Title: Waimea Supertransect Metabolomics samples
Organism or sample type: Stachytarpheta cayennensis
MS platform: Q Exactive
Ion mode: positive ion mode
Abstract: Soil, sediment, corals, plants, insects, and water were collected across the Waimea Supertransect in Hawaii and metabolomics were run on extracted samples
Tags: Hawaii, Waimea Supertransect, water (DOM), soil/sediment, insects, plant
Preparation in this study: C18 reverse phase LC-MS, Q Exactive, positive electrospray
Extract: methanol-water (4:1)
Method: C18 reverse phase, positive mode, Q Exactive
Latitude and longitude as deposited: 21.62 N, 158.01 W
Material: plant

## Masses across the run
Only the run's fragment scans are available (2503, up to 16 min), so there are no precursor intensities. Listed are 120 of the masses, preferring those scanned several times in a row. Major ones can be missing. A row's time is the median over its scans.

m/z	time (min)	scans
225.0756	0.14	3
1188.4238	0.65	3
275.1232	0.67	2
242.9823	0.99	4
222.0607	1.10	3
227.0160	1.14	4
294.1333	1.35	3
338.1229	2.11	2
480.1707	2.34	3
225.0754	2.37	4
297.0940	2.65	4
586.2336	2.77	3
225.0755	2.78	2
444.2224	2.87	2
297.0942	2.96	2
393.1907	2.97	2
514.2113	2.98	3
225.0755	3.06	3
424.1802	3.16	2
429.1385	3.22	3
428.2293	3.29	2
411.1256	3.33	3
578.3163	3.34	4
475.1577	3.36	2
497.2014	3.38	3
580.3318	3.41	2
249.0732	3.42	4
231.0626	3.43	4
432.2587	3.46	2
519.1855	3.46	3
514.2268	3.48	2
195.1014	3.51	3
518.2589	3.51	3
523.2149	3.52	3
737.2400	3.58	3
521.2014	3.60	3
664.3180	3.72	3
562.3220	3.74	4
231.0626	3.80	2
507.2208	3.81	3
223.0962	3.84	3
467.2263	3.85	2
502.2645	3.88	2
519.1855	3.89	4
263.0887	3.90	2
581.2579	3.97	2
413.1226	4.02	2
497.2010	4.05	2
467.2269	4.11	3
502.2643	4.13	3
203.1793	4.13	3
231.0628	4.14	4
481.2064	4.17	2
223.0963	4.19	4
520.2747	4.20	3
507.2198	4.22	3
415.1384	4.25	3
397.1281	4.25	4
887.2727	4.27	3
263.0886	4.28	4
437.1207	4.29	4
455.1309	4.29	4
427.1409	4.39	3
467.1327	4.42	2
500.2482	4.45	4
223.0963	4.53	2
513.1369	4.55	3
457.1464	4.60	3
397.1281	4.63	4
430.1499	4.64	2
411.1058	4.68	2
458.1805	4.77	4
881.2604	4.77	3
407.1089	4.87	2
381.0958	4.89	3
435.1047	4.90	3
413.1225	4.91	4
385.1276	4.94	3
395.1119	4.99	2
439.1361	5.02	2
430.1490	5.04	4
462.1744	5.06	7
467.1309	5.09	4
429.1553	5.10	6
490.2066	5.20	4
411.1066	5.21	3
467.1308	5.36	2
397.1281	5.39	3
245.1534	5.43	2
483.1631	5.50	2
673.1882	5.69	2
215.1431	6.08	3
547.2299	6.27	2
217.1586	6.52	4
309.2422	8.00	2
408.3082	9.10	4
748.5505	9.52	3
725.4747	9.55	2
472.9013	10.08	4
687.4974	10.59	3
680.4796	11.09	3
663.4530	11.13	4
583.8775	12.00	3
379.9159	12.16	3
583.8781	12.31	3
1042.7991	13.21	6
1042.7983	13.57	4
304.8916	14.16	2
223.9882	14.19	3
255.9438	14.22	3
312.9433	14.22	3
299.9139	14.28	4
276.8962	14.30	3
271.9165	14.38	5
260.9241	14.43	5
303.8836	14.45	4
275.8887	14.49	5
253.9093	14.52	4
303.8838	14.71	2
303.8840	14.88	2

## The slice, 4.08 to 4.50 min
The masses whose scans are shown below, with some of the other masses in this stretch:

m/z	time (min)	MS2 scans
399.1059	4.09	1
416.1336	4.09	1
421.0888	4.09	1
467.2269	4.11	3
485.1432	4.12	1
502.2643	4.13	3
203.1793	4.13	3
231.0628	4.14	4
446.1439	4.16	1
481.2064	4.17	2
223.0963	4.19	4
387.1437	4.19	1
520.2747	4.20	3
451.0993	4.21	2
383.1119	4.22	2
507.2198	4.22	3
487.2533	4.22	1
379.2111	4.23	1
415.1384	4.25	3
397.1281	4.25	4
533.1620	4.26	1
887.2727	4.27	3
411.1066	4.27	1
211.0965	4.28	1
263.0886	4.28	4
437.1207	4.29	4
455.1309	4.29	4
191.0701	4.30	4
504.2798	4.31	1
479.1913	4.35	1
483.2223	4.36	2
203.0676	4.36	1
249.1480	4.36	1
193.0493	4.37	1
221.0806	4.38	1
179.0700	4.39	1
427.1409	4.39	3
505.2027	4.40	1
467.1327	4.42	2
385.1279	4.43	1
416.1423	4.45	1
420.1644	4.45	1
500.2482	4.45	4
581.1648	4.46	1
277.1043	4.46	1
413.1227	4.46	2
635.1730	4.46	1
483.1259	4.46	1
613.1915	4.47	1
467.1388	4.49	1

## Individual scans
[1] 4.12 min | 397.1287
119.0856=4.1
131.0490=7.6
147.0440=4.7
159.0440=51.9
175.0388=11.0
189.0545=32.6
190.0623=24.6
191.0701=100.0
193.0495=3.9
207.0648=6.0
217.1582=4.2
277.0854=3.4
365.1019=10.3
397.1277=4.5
Ion formula C22H21O7+; adduct and structure open.
Peak formulas, by exact mass:
  397.1277 C22H21O7+ (precursor)
  365.1019 C21H17O6+ loss of CH4O
  207.0648 C11H11O4+ loss of C11H10O3
  191.0701 C11H11O3+
  190.0623 C11H10O3+•
  189.0545 C11H9O3+
  175.0388 C10H7O3+
  159.0440 C10H7O2+
  147.0440 C9H7O2+
  131.0490 C9H7O+
  119.0856 C9H11+

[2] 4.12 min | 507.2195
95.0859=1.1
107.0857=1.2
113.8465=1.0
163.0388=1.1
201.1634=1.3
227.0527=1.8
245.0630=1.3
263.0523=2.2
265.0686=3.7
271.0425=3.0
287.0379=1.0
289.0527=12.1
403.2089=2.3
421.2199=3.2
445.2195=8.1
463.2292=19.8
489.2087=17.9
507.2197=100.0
Ion C24H36NaO10+, likely [M+Na]+ of C24H36O10; structure open.
Peak formulas, by exact mass:
  507.2197 C24H36NaO10+ (precursor)
  489.2087 C24H34NaO9+ loss of H2O
  463.2292 C23H36NaO8+ loss of CO2
  445.2195 C23H34NaO7+ loss of CH2O3
  421.2199 C21H34NaO7+ loss of C3H2O3
  403.2089 C21H32NaO6+ loss of C3H4O4
  289.0527 C9H14NaO9+
  287.0379 C9H12NaO9+
  271.0425 C9H12NaO8+
  265.0686 C11H14NaO6+
  263.0523 C11H12NaO6+
  245.0630 C8H14NaO7+
  227.0527 C8H12NaO6+
  201.1634 C15H21+
  163.0388 C9H7O3+
  107.0857 C8H11+
  95.0859 C7H11+

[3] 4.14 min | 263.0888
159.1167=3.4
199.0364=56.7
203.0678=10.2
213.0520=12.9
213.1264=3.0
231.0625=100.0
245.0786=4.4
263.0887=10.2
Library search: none. Tentative formulas, best first: C12H16NaO5+ 0.46; C9H20KO6+ 0.41. Precursor loses CH4O to 231.0625, C2H4O2 to 203.0678.

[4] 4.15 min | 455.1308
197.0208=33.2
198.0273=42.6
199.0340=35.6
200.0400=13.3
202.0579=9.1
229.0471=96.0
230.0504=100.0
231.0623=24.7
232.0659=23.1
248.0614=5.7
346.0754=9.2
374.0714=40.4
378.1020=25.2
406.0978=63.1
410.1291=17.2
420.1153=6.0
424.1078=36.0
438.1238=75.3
Ion formula probably C22H24NaO9+. This ion alone may not settle the call. Much of the strong signal is not assigned to this ion.

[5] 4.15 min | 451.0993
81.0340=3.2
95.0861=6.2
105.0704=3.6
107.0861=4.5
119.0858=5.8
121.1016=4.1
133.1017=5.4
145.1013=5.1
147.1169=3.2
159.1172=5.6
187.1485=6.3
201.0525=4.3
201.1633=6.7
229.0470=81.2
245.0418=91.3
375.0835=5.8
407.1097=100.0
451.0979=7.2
Ion C22H20NaO9+, likely [M+Na]+ of C22H20O9; structure open.
Peak formulas, by exact mass:
  451.0979 C22H20NaO9+ (precursor)
  407.1097 C21H20NaO7+ loss of CO2
  375.0835 C20H16NaO6+ loss of C2H4O3
  245.0418 C11H10NaO5+
  229.0470 C11H10NaO4+
  201.0525 C10H10NaO3+
  159.1172 C12H15+
  145.1013 C11H13+
  133.1017 C10H13+
  121.1016 C9H13+
  119.0858 C9H11+
  107.0861 C8H11+
  95.0861 C7H11+

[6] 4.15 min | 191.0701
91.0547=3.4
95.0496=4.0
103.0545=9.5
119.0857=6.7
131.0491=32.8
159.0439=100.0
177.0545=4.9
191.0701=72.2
Ion formula C11H11O3+; adduct and structure open.
Peak formulas, by exact mass:
  191.0701 C11H11O3+ (precursor)
  177.0545 C10H9O3+ loss of CH2
  159.0439 C10H7O2+ loss of CH4O
  131.0491 C9H7O+ loss of C2H4O2
  119.0857 C9H11+ loss of C2O3
  103.0545 C8H7+ loss of C3H4O3

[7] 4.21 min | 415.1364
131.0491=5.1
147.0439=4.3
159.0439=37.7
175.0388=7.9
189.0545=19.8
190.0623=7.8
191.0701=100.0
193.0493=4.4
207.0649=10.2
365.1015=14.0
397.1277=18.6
Ion C20H24NaO8+, likely [M+Na]+ of C20H24O8; structure open. This ion alone may not settle the call.
Peak formulas, by exact mass:
  207.0649 C11H11O4+
  193.0493 C10H9O4+
  191.0701 C11H11O3+
  189.0545 C11H9O3+
  175.0388 C10H7O3+
  159.0439 C10H7O2+
  147.0439 C9H7O2+
  131.0491 C9H7O+

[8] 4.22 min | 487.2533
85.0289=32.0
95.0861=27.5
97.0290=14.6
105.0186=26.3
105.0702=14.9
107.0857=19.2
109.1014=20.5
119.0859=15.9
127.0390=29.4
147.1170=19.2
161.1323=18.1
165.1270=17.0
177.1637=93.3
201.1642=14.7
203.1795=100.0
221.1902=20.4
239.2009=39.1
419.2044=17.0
Ion C24H39O10+, likely [M+H]+ of C24H38O10; structure open.
Peak formulas, by exact mass:
  239.2009 C15H27O2+
  221.1902 C15H25O+
  203.1795 C15H23+
  201.1642 C15H21+
  177.1637 C13H21+
  165.1270 C11H17O+
  161.1323 C12H17+
  147.1170 C11H15+
  127.0390 C6H7O3+
  119.0859 C9H11+
  109.1014 C8H13+
  107.0857 C8H11+
  105.0702 C8H9+
  105.0186 C3H5O4+
  97.0290 C5H5O2+
  95.0861 C7H11+
  85.0289 C4H5O2+

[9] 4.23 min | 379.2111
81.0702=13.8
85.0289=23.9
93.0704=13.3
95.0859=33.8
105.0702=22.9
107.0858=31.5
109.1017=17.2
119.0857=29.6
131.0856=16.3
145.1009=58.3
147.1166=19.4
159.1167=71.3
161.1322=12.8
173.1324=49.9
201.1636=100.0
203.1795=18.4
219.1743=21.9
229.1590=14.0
Ion formula C21H31O6+; adduct and structure open. Class: Prenol lipids.
Peak formulas, by exact mass:
  229.1590 C16H21O+ loss of C5H10O5
  219.1743 C15H23O+ loss of C6H8O5
  203.1795 C15H23+ loss of C6H8O6
  201.1636 C15H21+ loss of C6H10O6
  173.1324 C13H17+
  161.1322 C12H17+
  159.1167 C12H15+
  147.1166 C11H15+
  145.1009 C11H13+
  131.0856 C10H11+
  119.0857 C9H11+
  109.1017 C8H13+
  107.0858 C8H11+
  105.0702 C8H9+
  95.0859 C7H11+
  93.0704 C7H9+
  85.0289 C4H5O2+
  81.0702 C6H9+

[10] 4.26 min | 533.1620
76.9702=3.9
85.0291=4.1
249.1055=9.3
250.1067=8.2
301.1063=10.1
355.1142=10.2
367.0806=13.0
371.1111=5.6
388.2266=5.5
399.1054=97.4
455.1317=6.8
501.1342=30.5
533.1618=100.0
Ion formula probably C24H30NaO12+.
Peak formulas, by exact mass:
  533.1618 C24H30NaO12+ (precursor)
  455.1317 C22H24NaO9+ loss of C2H6O3
  399.1054 C19H20NaO8+ loss of C5H10O4
  371.1111 C18H20NaO7+ loss of C6H10O5
  301.1063 C17H17O5+
  85.0291 C4H5O2+

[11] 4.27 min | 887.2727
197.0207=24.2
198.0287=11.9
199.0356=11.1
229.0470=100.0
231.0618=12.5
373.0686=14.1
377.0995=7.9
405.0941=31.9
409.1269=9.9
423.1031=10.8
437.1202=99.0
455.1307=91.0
Ion formula probably C44H48NaO18+.
Peak formulas, by exact mass:
  455.1307 C22H24NaO9+
  437.1202 C22H22NaO8+
  409.1269 C21H22NaO7+
  405.0941 C21H18NaO7+
  377.0995 C20H18NaO6+
  373.0686 C20H14NaO6+
  229.0470 C11H10NaO4+
  198.0287 C10H7NaO3+•
  197.0207 C10H6NaO3+

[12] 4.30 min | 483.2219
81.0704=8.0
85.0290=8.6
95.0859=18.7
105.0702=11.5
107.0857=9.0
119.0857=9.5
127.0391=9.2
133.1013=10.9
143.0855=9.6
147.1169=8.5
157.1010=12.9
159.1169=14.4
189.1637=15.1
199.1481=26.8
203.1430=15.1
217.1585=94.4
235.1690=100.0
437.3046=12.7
Ion formula C24H35O10+; adduct and structure open.
Peak formulas, by exact mass:
  235.1690 C15H23O2+
  217.1585 C15H21O+
  203.1430 C14H19O+
  199.1481 C15H19+
  189.1637 C14H21+
  159.1169 C12H15+
  157.1010 C12H13+
  147.1169 C11H15+
  143.0855 C11H11+
  133.1013 C10H13+
  127.0391 C6H7O3+
  119.0857 C9H11+
  107.0857 C8H11+
  105.0702 C8H9+
  95.0859 C7H11+
  85.0290 C4H5O2+
  81.0704 C6H9+

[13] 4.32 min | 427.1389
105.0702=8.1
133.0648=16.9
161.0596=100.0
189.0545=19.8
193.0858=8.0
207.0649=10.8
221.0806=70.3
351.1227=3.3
Ion C23H23O8+, likely [M+H]+ of C23H22O8; structure open. A better scan would help confirm this.
Peak formulas, by exact mass:
  221.0806 C12H13O4+
  207.0649 C11H11O4+
  193.0858 C11H13O3+
  189.0545 C11H9O3+
  161.0596 C10H9O2+
  133.0648 C9H9O+
  105.0702 C8H9+

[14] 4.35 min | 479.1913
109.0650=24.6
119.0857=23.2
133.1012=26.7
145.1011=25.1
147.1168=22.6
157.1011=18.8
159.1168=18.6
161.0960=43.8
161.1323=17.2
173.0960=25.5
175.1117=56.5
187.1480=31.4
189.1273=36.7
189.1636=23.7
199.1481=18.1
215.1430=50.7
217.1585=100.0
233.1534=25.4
Ion formula probably C24H31O10+. This ion alone may not settle the call.
Peak formulas, by exact mass:
  233.1534 C15H21O2+
  217.1585 C15H21O+
  215.1430 C15H19O+
  199.1481 C15H19+
  189.1636 C14H21+
  189.1273 C13H17O+
  187.1480 C14H19+
  175.1117 C12H15O+
  173.0960 C12H13O+
  161.1323 C12H17+
  161.0960 C11H13O+
  159.1168 C12H15+
  157.1011 C12H13+
  147.1168 C11H15+
  145.1011 C11H13+
  133.1012 C10H13+
  119.0857 C9H11+
  109.0650 C7H9O+

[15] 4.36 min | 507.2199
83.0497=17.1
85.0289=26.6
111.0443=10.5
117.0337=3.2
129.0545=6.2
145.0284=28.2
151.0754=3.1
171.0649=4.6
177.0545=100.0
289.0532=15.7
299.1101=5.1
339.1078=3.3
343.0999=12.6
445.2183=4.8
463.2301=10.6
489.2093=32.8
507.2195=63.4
Ion C24H36NaO10+, likely [M+Na]+ of C24H36O10; structure open. Class: Prenol lipids. A better scan would help confirm this.
Peak formulas, by exact mass:
  507.2195 C24H36NaO10+ (precursor)
  489.2093 C24H34NaO9+ loss of H2O
  463.2301 C23H36NaO8+ loss of CO2
  343.0999 C13H20NaO9+ loss of C11H16O
  299.1101 C12H20NaO7+
  289.0532 C9H14NaO9+
  177.0545 C10H9O3+
  171.0649 C8H11O4+
  145.0284 C9H5O2+
  129.0545 C6H9O3+
  111.0443 C6H7O2+
  85.0289 C4H5O2+
  83.0497 C5H7O+

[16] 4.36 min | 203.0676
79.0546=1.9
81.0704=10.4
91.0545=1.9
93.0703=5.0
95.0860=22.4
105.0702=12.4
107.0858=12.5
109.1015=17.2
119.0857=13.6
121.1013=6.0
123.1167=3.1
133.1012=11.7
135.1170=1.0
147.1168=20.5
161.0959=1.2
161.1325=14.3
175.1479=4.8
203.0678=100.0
Ion formula C10H12NaO3+; adduct and structure open.

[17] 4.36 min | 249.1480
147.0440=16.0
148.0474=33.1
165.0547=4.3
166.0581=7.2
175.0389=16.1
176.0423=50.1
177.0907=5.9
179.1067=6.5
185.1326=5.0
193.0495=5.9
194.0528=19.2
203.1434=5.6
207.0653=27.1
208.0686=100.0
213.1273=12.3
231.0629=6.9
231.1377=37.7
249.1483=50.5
Ion C15H21O3+, likely [M+H]+ of C15H20O3; structure open. Much of the strong signal is not assigned to this ion.

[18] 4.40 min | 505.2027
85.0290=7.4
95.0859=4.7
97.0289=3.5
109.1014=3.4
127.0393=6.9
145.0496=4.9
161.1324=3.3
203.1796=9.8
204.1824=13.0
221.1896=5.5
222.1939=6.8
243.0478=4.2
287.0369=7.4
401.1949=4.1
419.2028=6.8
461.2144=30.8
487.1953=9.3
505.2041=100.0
Ion C24H34NaO10+, likely [M+Na]+ of C24H34O10; structure open.
Peak formulas, by exact mass:
  505.2041 C24H34NaO10+ (precursor)
  487.1953 C24H32NaO9+ loss of H2O
  461.2144 C23H34NaO8+ loss of CO2
  401.1949 C21H30NaO6+ loss of C3H4O4
  287.0369 C9H12NaO9+
  243.0478 C8H12NaO7+
  221.1896 C15H25O+
  203.1796 C15H23+
  161.1324 C12H17+
  145.0496 C6H9O4+
  127.0393 C6H7O3+
  109.1014 C8H13+
  97.0289 C5H5O2+
  95.0859 C7H11+
  85.0290 C4H5O2+

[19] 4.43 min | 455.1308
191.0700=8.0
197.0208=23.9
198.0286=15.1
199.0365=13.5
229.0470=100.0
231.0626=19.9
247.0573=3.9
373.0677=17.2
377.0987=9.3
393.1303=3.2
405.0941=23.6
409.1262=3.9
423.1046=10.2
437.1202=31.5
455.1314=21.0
Ion formula probably C22H24NaO9+.
Peak formulas, by exact mass:
  455.1314 C22H24NaO9+ (precursor)
  437.1202 C22H22NaO8+ loss of H2O
  423.1046 C21H20NaO8+ loss of CH4O
  231.0626 C11H12NaO4+
  229.0470 C11H10NaO4+
  199.0365 C10H8NaO3+
  198.0286 C10H7NaO3+•
  197.0208 C10H6NaO3+
  191.0700 C11H11O3+

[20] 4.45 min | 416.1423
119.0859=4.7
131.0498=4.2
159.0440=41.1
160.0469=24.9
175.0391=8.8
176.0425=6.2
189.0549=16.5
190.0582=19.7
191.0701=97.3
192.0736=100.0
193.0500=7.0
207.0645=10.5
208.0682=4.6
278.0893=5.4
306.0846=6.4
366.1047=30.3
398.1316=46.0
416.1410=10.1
Ion formula probably C22H23O8+. What was isolated is the M+1 isotope of that ion.

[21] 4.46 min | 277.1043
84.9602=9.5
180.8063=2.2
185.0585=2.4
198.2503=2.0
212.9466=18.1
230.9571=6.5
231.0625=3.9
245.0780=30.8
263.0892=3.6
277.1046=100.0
Ion C13H18NaO5+, likely [M+Na]+ of C13H18O5; structure open.
Peak formulas, by exact mass:
  277.1046 C13H18NaO5+ (precursor)
  263.0892 C12H16NaO5+ loss of CH2
  245.0780 C12H14NaO4+ loss of CH4O
  231.0625 C11H12NaO4+ loss of C2H6O

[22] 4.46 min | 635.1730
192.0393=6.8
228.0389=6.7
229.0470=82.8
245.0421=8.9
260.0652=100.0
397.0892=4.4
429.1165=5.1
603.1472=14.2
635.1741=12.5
Ion formula probably C31H32NaO13+.
Peak formulas, by exact mass:
  635.1741 C31H32NaO13+ (precursor)
  603.1472 C30H28NaO12+ loss of CH4O
  429.1165 C20H22NaO9+
  397.0892 C19H18NaO8+
  260.0652 C12H13NaO5+•
  245.0421 C11H10NaO5+
  229.0470 C11H10NaO4+

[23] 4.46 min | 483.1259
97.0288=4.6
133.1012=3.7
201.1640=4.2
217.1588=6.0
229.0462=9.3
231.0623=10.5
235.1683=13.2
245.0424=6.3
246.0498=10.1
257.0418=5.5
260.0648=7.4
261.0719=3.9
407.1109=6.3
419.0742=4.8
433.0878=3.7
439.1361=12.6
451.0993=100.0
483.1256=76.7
Ion formula probably C23H24NaO10+.
Peak formulas, by exact mass:
  483.1256 C23H24NaO10+ (precursor)
  451.0993 C22H20NaO9+ loss of CH4O
  439.1361 C22H24NaO8+ loss of CO2
  407.1109 C21H20NaO7+ loss of C2H4O3
  257.0418 C12H10NaO5+
  246.0498 C11H11NaO5+•
  245.0424 C11H10NaO5+
  231.0623 C11H12NaO4+
  217.1588 C15H21O+
  201.1640 C15H21+
  97.0288 C5H5O2+

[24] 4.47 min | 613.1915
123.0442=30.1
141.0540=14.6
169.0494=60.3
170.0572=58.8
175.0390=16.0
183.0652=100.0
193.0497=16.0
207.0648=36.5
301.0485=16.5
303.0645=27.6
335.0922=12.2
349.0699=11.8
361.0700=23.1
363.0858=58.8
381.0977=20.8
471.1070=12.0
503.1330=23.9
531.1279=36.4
Ion C31H33O13+, likely [M+H]+ of C31H32O13; structure open.
Peak formulas, by exact mass:
  531.1279 C29H23O10+
  503.1330 C28H23O9+
  381.0977 C21H17O7+
  363.0858 C21H15O6+
  361.0700 C21H13O6+
  349.0699 C20H13O6+
  335.0922 C20H15O5+
  303.0645 C19H11O4+
  207.0648 C11H11O4+
  193.0497 C10H9O4+
  183.0652 C9H11O4+
  175.0390 C10H7O3+
  170.0572 C8H10O4+•
  169.0494 C8H9O4+
  141.0540 C7H9O3+
  123.0442 C7H7O2+

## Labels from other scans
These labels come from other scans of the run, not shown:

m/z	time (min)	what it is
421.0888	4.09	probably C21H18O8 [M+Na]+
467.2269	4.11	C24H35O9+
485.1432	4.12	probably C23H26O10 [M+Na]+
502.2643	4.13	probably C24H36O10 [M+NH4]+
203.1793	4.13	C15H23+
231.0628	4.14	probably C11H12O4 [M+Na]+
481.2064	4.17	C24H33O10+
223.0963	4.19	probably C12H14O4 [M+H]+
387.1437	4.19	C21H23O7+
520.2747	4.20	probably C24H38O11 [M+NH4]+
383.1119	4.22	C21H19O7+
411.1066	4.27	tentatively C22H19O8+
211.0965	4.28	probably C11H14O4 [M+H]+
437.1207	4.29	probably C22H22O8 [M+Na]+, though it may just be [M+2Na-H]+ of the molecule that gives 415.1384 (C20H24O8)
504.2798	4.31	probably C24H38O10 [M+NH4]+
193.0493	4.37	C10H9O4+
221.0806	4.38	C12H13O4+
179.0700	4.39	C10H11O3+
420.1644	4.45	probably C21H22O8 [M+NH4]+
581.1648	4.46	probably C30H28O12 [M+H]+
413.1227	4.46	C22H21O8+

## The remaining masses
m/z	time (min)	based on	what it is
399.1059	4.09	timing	probably [M+H]+ of the molecule that gives 421.0888 (C21H18O8)
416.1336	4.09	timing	probably [M+NH4]+ of the molecule that gives 421.0888 (C21H18O8)
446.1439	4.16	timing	probably [M+NH4]+ of the molecule that gives 451.0993 (C22H20O9)
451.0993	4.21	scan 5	probably C22H20O9 [M+Na]+
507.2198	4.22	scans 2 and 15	probably C24H36O10 [M+Na]+
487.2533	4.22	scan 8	probably C24H38O10 [M+H]+
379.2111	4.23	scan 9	C21H31O6+
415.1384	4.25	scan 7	probably C20H24O8 [M+Na]+
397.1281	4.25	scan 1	C22H21O7+
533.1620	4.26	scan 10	tentatively C24H30NaO12+
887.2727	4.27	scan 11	tentatively C44H48NaO18+
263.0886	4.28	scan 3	unlabelled
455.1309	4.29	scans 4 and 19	tentatively C22H24NaO9+ (the spectrum may be mixed)
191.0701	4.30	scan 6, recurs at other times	C11H11O3+ (perhaps background, or a peak's tail)
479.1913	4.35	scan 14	tentatively C24H31O10+
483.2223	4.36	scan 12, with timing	probably [M+H]+ of the molecule that gives 505.2027 (C24H34O10)
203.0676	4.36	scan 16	probably C10H12NaO3+
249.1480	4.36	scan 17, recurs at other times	probably C15H20O3 [M+H]+ (the spectrum may be mixed) (perhaps background, or a peak's tail)
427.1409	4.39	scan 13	probably C23H22O8 [M+H]+
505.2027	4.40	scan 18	probably C24H34O10 [M+Na]+
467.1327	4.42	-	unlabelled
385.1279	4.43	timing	probably [M+H-H2O]+ of the molecule that gives 420.1644 (C21H22O8)
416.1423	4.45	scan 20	perhaps an isotope peak of C22H23O8+
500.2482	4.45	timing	probably [M+NH4]+ of the molecule that gives 505.2027 (C24H34O10)
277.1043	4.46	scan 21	probably C13H18O5 [M+Na]+
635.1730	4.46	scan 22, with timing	probably [M+Na]+ of the molecule that gives 613.1915 (C31H32O13)
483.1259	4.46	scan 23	tentatively C23H24NaO10+
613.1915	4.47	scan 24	probably C31H32O13 [M+H]+
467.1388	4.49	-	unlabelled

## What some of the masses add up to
- At 4.09 min, 3 masses probably come from one molecule, C21H18O8: 421.0888 [M+Na]+, 399.1059 [M+H]+ and 416.1336 [M+NH4]+.
- At 4.21 min, 2 masses probably come from one molecule, C22H20O9: 451.0993 [M+Na]+ and 446.1439 [M+NH4]+.
- At 4.40 min, 3 masses probably come from one molecule, C24H34O10: 505.2027 [M+Na]+, 483.2223 [M+H]+ and 500.2482 [M+NH4]+.
- At 4.45 min, 2 masses probably come from one molecule, C21H22O8: 420.1644 [M+NH4]+ and 385.1279 [M+H-H2O]+.
- At 4.47 min, 2 masses probably come from one molecule, C31H32O13: 613.1915 [M+H]+ and 635.1730 [M+Na]+.